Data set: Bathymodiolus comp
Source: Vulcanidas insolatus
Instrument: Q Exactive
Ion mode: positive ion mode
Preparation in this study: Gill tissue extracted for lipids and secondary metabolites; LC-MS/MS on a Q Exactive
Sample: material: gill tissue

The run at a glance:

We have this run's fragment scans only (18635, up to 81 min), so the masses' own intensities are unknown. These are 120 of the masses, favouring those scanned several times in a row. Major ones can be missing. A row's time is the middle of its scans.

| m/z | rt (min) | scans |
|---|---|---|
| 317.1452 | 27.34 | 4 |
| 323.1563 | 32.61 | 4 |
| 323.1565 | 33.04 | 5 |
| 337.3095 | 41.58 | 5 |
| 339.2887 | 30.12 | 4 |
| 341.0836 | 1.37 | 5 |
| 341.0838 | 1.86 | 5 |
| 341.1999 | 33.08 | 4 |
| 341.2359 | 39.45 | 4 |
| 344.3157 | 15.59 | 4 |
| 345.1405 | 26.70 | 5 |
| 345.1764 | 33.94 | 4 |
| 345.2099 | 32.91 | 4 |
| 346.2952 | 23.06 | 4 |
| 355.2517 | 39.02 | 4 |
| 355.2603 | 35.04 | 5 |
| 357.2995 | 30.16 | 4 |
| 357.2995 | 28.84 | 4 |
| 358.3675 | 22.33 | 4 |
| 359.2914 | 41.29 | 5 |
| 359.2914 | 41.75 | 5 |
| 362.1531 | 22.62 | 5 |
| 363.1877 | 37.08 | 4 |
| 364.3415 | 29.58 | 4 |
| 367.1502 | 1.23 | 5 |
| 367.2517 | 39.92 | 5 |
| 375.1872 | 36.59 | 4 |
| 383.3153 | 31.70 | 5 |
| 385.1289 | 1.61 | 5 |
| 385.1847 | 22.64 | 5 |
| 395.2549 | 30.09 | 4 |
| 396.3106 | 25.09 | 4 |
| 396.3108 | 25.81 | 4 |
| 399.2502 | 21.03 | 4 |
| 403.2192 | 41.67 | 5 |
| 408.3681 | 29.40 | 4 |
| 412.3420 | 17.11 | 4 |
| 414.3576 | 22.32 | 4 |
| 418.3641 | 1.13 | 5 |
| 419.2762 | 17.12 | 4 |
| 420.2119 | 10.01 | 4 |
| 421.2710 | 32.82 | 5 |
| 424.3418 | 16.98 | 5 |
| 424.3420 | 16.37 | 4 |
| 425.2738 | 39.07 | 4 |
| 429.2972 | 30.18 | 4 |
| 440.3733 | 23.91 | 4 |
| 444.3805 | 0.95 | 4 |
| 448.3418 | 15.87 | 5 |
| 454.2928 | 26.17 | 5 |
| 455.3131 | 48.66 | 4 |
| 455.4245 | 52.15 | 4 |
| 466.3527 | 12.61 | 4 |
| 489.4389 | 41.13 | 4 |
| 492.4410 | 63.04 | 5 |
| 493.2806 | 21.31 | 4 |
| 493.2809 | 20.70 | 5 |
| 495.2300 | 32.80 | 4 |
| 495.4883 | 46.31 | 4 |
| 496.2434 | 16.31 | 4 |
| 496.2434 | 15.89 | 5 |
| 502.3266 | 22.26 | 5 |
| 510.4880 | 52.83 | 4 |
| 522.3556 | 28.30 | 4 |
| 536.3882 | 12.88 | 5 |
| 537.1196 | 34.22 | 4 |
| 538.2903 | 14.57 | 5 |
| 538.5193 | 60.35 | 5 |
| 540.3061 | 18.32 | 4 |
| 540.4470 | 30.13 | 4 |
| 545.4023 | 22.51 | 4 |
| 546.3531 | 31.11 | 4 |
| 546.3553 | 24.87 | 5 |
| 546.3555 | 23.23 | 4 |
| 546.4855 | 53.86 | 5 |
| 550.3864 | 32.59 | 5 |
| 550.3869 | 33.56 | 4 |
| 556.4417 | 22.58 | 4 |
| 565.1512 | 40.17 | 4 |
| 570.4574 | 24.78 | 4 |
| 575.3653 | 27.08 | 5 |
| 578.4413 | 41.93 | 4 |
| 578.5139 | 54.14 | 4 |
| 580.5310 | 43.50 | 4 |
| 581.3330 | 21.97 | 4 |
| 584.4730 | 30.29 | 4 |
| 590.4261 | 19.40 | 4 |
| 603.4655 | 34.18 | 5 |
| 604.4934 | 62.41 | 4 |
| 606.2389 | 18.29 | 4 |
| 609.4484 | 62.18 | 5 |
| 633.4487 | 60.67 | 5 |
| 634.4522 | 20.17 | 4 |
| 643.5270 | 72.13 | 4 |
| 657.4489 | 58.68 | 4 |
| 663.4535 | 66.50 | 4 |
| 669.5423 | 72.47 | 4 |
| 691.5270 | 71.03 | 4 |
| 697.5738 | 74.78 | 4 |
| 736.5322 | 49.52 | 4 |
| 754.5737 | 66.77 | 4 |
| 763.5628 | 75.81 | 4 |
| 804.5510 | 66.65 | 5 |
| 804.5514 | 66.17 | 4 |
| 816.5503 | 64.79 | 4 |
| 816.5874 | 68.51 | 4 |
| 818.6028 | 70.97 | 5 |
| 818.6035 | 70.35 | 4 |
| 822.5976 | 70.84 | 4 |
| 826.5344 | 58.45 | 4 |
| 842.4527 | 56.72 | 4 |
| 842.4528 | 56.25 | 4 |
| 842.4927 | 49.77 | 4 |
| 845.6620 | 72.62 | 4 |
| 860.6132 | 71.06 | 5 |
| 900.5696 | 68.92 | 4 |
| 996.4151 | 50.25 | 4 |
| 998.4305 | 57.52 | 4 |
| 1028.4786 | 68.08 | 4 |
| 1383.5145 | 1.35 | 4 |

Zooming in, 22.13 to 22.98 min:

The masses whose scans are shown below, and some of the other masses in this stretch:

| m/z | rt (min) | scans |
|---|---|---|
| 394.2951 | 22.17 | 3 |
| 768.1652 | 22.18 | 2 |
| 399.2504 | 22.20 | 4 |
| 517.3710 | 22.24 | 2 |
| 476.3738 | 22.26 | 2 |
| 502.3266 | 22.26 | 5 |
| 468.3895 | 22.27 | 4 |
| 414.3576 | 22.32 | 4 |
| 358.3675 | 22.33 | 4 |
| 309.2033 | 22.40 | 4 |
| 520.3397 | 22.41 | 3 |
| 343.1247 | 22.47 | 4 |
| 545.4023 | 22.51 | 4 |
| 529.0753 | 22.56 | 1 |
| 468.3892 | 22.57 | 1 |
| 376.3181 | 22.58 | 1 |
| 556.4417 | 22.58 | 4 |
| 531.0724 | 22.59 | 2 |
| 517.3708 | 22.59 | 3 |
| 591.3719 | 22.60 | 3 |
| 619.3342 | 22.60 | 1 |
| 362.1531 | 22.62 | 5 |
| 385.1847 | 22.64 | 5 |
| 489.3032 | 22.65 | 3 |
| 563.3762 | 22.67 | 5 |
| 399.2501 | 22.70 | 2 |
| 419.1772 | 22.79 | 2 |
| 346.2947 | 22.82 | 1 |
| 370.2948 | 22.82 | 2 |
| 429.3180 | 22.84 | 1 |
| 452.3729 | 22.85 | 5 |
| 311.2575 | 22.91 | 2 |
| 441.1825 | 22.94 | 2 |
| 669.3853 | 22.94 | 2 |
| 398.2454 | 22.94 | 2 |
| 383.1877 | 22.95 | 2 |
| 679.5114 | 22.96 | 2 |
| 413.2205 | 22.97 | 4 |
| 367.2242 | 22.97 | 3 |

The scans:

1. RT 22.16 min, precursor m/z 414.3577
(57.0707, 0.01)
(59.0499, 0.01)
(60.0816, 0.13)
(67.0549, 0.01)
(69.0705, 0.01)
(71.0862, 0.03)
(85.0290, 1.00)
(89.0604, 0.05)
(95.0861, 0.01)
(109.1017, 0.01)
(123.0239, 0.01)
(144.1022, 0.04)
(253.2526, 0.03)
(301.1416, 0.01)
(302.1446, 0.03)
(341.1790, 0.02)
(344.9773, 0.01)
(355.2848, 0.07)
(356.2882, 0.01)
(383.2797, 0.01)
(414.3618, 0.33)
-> [M+H]+ of CAR 17:0, C24H47NO4 (rule-based lipid annotation). The spectrum gives chain length, not branching or attachment site.
Annotated peaks: 414.3618 precursor | 355.2848 C21H39O4+ (C3H9N lost) | 85.0290 C4H5O2+ | 60.0816 C3H10N+

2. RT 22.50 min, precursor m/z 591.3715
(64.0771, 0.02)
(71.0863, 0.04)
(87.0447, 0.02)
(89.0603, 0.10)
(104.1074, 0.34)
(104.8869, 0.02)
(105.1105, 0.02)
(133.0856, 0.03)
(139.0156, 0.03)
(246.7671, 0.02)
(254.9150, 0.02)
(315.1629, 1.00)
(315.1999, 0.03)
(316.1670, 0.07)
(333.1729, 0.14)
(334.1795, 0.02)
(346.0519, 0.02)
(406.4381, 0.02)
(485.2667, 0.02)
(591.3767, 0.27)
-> Fragments with one fitting formula: 104.1074 C5H14NO+, 89.0603 C4H9O2+.

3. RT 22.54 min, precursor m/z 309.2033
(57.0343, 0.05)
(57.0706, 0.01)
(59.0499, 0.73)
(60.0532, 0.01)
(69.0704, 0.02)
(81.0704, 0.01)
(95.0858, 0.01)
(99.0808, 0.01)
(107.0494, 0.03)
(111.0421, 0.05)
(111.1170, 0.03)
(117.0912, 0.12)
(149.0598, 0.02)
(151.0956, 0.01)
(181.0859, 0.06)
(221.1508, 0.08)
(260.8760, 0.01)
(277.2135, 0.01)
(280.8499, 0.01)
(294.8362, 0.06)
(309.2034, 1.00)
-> [M+Na]+ of C16H30O4; best candidate, uncertain: 2,2,4-Trimethyl-1,3-pentadienol diisobutyrate, CC(C)C(=O)OCC(C)(C)C(OC(=O)C(C)C)C(C)C.
Structure candidates for C16H30O4 [M+Na]+, most likely first: 2,2,4-Trimethyl-1,3-pentadienol diisobutyrate, CC(C)C(=O)OCC(C)(C)C(OC(=O)C(C)C)C(C)C (0.52) | something else (0.48)
Annotated peaks: 309.2034 precursor | 117.0912 C6H13O2+ | 111.0421 C4H8NaO2+ | 107.0494 C7H7O+ | 59.0499 C3H7O+ | 57.0343 C3H5O+

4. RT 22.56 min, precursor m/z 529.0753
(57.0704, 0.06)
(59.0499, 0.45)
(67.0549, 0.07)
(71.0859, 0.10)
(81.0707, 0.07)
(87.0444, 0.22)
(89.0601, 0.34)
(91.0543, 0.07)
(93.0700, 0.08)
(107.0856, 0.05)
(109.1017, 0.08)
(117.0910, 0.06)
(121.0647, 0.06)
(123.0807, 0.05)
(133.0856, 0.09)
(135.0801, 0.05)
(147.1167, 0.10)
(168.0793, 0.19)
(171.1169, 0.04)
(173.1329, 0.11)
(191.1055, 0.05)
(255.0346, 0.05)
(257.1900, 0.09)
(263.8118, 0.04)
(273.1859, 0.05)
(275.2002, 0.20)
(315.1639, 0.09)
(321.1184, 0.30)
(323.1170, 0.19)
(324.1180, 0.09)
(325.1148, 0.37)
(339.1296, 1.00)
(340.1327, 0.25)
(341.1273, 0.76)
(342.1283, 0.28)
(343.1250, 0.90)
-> Fragments with one fitting formula: 173.1329 C13H17+, 121.0647 C8H9O+, 117.0910 C6H13O2+, 109.1017 C8H13+, 107.0856 C8H11+, 93.0700 C7H9+, 91.0543 C7H7+, 89.0601 C4H9O2+, 87.0444 C4H7O2+, 81.0707 C6H9+, 71.0859 C5H11+, 67.0549 C5H7+, 57.0704 C4H9+.

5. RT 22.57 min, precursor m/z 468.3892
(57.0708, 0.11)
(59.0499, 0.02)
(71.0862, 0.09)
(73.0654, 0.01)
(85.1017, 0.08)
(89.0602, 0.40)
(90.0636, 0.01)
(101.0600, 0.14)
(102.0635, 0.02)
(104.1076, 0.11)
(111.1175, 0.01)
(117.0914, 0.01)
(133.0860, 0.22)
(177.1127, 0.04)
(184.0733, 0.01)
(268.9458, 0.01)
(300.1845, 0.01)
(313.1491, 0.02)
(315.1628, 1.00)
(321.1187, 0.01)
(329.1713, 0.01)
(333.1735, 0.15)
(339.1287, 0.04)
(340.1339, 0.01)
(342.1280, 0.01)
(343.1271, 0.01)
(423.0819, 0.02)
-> Likely formula C24H50O7 ([M+NH4]+, ion C24H54NO7+). Some main peaks are unassigned, so the spectrum may be mixed.

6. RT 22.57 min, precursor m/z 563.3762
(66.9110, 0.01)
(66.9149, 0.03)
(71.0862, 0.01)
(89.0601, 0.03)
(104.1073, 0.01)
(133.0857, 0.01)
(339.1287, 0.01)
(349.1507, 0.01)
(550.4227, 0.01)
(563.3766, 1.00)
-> Composition C27H56NaO10+; not identified further. This ion alone may not settle the call.

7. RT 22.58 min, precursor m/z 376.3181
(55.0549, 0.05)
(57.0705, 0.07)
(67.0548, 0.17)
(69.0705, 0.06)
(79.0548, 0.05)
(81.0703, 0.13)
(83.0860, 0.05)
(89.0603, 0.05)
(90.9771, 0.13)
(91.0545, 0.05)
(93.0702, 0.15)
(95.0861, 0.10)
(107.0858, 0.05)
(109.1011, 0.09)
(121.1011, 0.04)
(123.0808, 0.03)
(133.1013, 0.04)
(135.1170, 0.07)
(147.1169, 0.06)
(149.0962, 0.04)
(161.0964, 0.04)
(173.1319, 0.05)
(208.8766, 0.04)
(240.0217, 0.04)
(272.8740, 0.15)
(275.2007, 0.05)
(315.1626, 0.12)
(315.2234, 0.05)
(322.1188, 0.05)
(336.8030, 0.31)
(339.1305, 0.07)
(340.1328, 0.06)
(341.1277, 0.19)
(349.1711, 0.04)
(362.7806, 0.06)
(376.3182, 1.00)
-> Composition C22H43NNaO2+; not identified further. This ion alone may not settle the call.

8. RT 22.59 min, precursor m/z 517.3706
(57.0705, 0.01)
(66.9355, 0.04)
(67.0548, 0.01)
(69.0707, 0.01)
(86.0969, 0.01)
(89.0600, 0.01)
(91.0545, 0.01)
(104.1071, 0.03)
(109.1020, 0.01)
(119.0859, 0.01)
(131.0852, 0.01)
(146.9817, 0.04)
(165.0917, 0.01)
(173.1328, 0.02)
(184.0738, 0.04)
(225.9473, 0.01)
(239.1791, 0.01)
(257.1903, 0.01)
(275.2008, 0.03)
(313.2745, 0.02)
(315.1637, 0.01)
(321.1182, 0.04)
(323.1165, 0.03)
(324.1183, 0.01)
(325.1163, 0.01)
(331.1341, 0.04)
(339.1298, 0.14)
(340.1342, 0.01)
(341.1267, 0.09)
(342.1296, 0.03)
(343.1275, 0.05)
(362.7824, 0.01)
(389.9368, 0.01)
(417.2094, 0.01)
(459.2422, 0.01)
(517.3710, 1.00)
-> Composition C26H54NaO8+; not identified further. This ion alone may not settle the call.

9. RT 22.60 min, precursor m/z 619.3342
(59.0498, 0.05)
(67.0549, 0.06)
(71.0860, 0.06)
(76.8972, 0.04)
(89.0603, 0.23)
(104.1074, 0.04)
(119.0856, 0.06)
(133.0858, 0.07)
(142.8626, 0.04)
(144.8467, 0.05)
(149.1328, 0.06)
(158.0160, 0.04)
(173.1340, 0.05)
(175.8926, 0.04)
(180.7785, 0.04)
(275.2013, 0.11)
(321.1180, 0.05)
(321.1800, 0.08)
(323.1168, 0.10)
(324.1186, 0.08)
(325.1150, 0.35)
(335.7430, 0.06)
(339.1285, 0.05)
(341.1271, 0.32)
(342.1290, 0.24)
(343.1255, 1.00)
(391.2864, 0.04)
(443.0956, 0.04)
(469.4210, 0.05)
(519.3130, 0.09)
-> Fragments with one fitting formula: 149.1328 C11H17+, 119.0856 C9H11+, 89.0603 C4H9O2+, 71.0860 C5H11+, 67.0549 C5H7+.

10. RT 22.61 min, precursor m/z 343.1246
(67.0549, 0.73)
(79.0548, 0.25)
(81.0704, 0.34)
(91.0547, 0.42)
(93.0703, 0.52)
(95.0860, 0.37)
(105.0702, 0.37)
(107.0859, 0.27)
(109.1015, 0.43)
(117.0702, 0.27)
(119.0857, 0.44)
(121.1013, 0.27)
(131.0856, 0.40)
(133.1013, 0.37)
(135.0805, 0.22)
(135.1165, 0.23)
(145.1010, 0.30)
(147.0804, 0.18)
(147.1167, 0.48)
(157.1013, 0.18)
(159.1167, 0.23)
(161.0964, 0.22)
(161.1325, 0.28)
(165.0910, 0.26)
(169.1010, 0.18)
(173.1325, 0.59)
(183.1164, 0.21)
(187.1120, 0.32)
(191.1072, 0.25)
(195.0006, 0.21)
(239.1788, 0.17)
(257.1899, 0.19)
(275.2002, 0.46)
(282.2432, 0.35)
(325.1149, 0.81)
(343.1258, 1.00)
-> Neutral losses: H2O to 325.1149. Tentative formulas, best first: C13H19N4O7+ 0.75. The first would be C13H18N4O7 as [M+H]+. Assuming C13H19N4O7+: peaks explained: 325.1149 C13H17N4O6+, 165.0910 C10H13O2+, 161.0964 C11H13O+, 147.1167 C11H15+, 147.0804 C10H11O+, 145.1010 C11H13+, 135.1165 C10H15+, 135.0805 C9H11O+, 133.1013 C10H13+, 131.0856 C10H11+, 121.1013 C9H13+, 119.0857 C9H11+, 117.0702 C9H9+, 109.1015 C8H13+, 107.0859 C8H11+, 105.0702 C8H9+, 95.0860 C7H11+, 93.0703 C7H9+, 91.0547 C7H7+, 81.0704 C6H9+, 79.0548 C6H7+, 67.0549 C5H7+.

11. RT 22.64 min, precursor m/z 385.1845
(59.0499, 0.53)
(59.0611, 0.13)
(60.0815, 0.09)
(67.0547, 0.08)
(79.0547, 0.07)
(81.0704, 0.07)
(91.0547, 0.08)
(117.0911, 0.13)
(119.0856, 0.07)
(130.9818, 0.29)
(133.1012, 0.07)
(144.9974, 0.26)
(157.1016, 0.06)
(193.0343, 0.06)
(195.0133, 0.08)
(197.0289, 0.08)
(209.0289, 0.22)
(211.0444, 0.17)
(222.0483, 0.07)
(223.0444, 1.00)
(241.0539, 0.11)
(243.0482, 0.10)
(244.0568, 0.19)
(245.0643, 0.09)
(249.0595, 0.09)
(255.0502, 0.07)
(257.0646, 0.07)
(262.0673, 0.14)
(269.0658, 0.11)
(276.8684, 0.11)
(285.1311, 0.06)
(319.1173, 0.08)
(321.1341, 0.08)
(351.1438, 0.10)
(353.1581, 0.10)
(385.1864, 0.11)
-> Fragments with one fitting formula: 157.1016 C12H13+, 133.1012 C10H13+, 119.0856 C9H11+, 117.0911 C6H13O2+, 91.0547 C7H7+, 81.0704 C6H9+, 79.0547 C6H7+, 67.0547 C5H7+, 60.0815 C3H10N+.

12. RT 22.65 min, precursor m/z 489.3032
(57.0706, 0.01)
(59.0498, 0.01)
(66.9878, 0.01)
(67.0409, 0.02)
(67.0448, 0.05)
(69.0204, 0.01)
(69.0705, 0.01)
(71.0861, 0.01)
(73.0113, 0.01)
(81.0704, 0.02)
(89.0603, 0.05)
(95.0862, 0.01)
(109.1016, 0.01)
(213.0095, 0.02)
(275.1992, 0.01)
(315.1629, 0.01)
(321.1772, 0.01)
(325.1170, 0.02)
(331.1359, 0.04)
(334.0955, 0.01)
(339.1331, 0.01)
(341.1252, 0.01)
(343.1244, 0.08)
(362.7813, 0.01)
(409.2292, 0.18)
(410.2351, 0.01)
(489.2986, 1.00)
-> Fragments with one fitting formula: 109.1016 C8H13+, 89.0603 C4H9O2+, 81.0704 C6H9+, 71.0861 C5H11+, 69.0705 C5H9+, 59.0498 C3H7O+.

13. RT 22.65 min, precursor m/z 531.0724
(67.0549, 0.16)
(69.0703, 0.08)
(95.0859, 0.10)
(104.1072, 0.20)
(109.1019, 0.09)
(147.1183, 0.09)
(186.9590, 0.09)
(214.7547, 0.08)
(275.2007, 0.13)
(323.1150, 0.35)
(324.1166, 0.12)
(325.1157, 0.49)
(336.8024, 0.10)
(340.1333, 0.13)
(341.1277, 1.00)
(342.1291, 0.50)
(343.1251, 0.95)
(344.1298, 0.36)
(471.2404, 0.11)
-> Fragments with one fitting formula: 109.1019 C8H13+, 104.1072 C5H14NO+, 95.0859 C7H11+, 69.0703 C5H9+, 67.0549 C5H7+.

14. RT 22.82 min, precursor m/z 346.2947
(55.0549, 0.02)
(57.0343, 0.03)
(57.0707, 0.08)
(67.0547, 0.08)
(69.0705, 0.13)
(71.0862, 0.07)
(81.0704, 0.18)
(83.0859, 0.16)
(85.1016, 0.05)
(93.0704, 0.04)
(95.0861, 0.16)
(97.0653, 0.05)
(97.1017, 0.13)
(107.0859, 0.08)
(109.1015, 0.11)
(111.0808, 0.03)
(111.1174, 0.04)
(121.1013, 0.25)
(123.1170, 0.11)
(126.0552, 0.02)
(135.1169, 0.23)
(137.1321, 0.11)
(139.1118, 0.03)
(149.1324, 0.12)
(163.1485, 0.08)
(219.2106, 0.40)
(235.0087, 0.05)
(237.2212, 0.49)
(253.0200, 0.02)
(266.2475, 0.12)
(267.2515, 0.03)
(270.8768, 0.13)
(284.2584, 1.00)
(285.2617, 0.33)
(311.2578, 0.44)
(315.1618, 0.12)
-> Composition C19H40NO4+; not identified further.
Annotated peaks: 284.2584 C17H34NO2+ (C2H6O2 lost) | 237.2212 C16H29O+ | 219.2106 C16H27+ | 163.1485 C12H19+ | 149.1324 C11H17+ | 137.1321 C10H17+ | 135.1169 C10H15+ | 123.1170 C9H15+ | 121.1013 C9H13+ | 111.1174 C8H15+ | 109.1015 C8H13+ | 107.0859 C8H11+ | 97.1017 C7H13+ | 97.0653 C6H9O+ | 95.0861 C7H11+ | 93.0704 C7H9+ | 85.1016 C6H13+ | 83.0859 C6H11+ | 81.0704 C6H9+ | 71.0862 C5H11+ | 69.0705 C5H9+ | 67.0547 C5H7+ | 57.0707 C4H9+

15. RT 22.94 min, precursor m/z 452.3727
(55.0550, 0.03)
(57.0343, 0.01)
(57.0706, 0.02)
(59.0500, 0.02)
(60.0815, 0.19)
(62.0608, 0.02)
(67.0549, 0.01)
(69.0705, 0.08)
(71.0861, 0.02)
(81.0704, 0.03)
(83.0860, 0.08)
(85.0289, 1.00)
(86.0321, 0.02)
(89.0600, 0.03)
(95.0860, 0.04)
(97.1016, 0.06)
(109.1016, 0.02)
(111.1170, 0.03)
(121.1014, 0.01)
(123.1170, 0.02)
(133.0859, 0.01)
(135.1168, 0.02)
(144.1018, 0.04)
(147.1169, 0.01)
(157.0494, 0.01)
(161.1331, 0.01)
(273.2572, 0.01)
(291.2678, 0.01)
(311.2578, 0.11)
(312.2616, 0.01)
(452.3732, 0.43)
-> Composition C27H50NO4+; not identified further.
Annotated peaks: 452.3732 precursor | 144.1018 C7H14NO2+ | 97.1016 C7H13+ | 85.0289 C4H5O2+ | 83.0860 C6H11+ | 69.0705 C5H9+ | 60.0815 C3H10N+

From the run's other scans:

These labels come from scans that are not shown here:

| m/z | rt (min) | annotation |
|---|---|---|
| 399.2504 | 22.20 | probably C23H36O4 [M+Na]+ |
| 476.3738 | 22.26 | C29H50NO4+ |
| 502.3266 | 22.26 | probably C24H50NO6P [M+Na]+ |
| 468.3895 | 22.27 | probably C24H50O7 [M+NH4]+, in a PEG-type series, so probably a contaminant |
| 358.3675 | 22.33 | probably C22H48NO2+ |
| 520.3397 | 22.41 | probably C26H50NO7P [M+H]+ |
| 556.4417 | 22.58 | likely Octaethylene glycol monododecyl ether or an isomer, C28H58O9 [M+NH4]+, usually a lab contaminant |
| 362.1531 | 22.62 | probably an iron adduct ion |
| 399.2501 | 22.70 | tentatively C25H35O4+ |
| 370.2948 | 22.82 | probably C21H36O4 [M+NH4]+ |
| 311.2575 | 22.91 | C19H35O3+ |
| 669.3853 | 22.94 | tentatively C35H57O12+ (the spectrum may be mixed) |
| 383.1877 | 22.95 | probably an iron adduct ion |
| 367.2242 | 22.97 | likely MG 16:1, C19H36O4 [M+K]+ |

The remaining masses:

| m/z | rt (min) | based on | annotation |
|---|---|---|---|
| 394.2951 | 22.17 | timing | probably [M+NH4]+ of the molecule that gives 399.2504 (C23H36O4) |
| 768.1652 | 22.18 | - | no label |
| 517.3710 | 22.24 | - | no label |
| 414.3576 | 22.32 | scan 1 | CAR 17:0, C24H47NO4 [M+H]+ |
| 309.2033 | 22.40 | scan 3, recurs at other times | tentatively 2,2,4-Trimethyl-1,3-pentadienol diisobutyrate, C16H30O4 [M+Na]+, usually a lab contaminant (perhaps background, or a peak's tail) |
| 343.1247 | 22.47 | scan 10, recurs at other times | no label (perhaps background, or a peak's tail) |
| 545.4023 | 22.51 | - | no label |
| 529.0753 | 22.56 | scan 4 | no label |
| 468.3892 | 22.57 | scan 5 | probably C24H50O7 [M+NH4]+ (the spectrum may be mixed), in a PEG-type series, so probably a contaminant |
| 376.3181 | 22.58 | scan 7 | probably C22H43NNaO2+ |
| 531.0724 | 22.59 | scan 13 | no label |
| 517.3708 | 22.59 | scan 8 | probably C26H54NaO8+ |
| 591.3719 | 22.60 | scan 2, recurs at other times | no label (perhaps background, or a peak's tail) |
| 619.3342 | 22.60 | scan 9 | no label |
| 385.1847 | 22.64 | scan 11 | no label |
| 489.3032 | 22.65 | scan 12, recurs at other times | no label (perhaps background, or a peak's tail) |
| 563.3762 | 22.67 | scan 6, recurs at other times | probably C27H56NaO10+ (perhaps background, or a peak's tail) |
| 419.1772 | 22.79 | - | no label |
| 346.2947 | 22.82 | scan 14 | C19H40NO4+ |
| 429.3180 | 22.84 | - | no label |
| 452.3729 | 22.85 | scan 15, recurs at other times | C27H50NO4+ (perhaps background, or a peak's tail) |
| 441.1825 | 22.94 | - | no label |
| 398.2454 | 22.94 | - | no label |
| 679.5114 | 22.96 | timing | probably [2M+Na]+ of the molecule that gives 367.2242 (likely MG 16:1) |
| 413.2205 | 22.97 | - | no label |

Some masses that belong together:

- At 22.20 min, 2 masses probably come from one molecule, C23H36O4: 399.2504 [M+Na]+ and 394.2951 [M+NH4]+.
- At 22.97 min, 2 masses probably come from one molecule, likely MG 16:1 (C19H36O4): 367.2242 [M+K]+ and 679.5114 [2M+Na]+.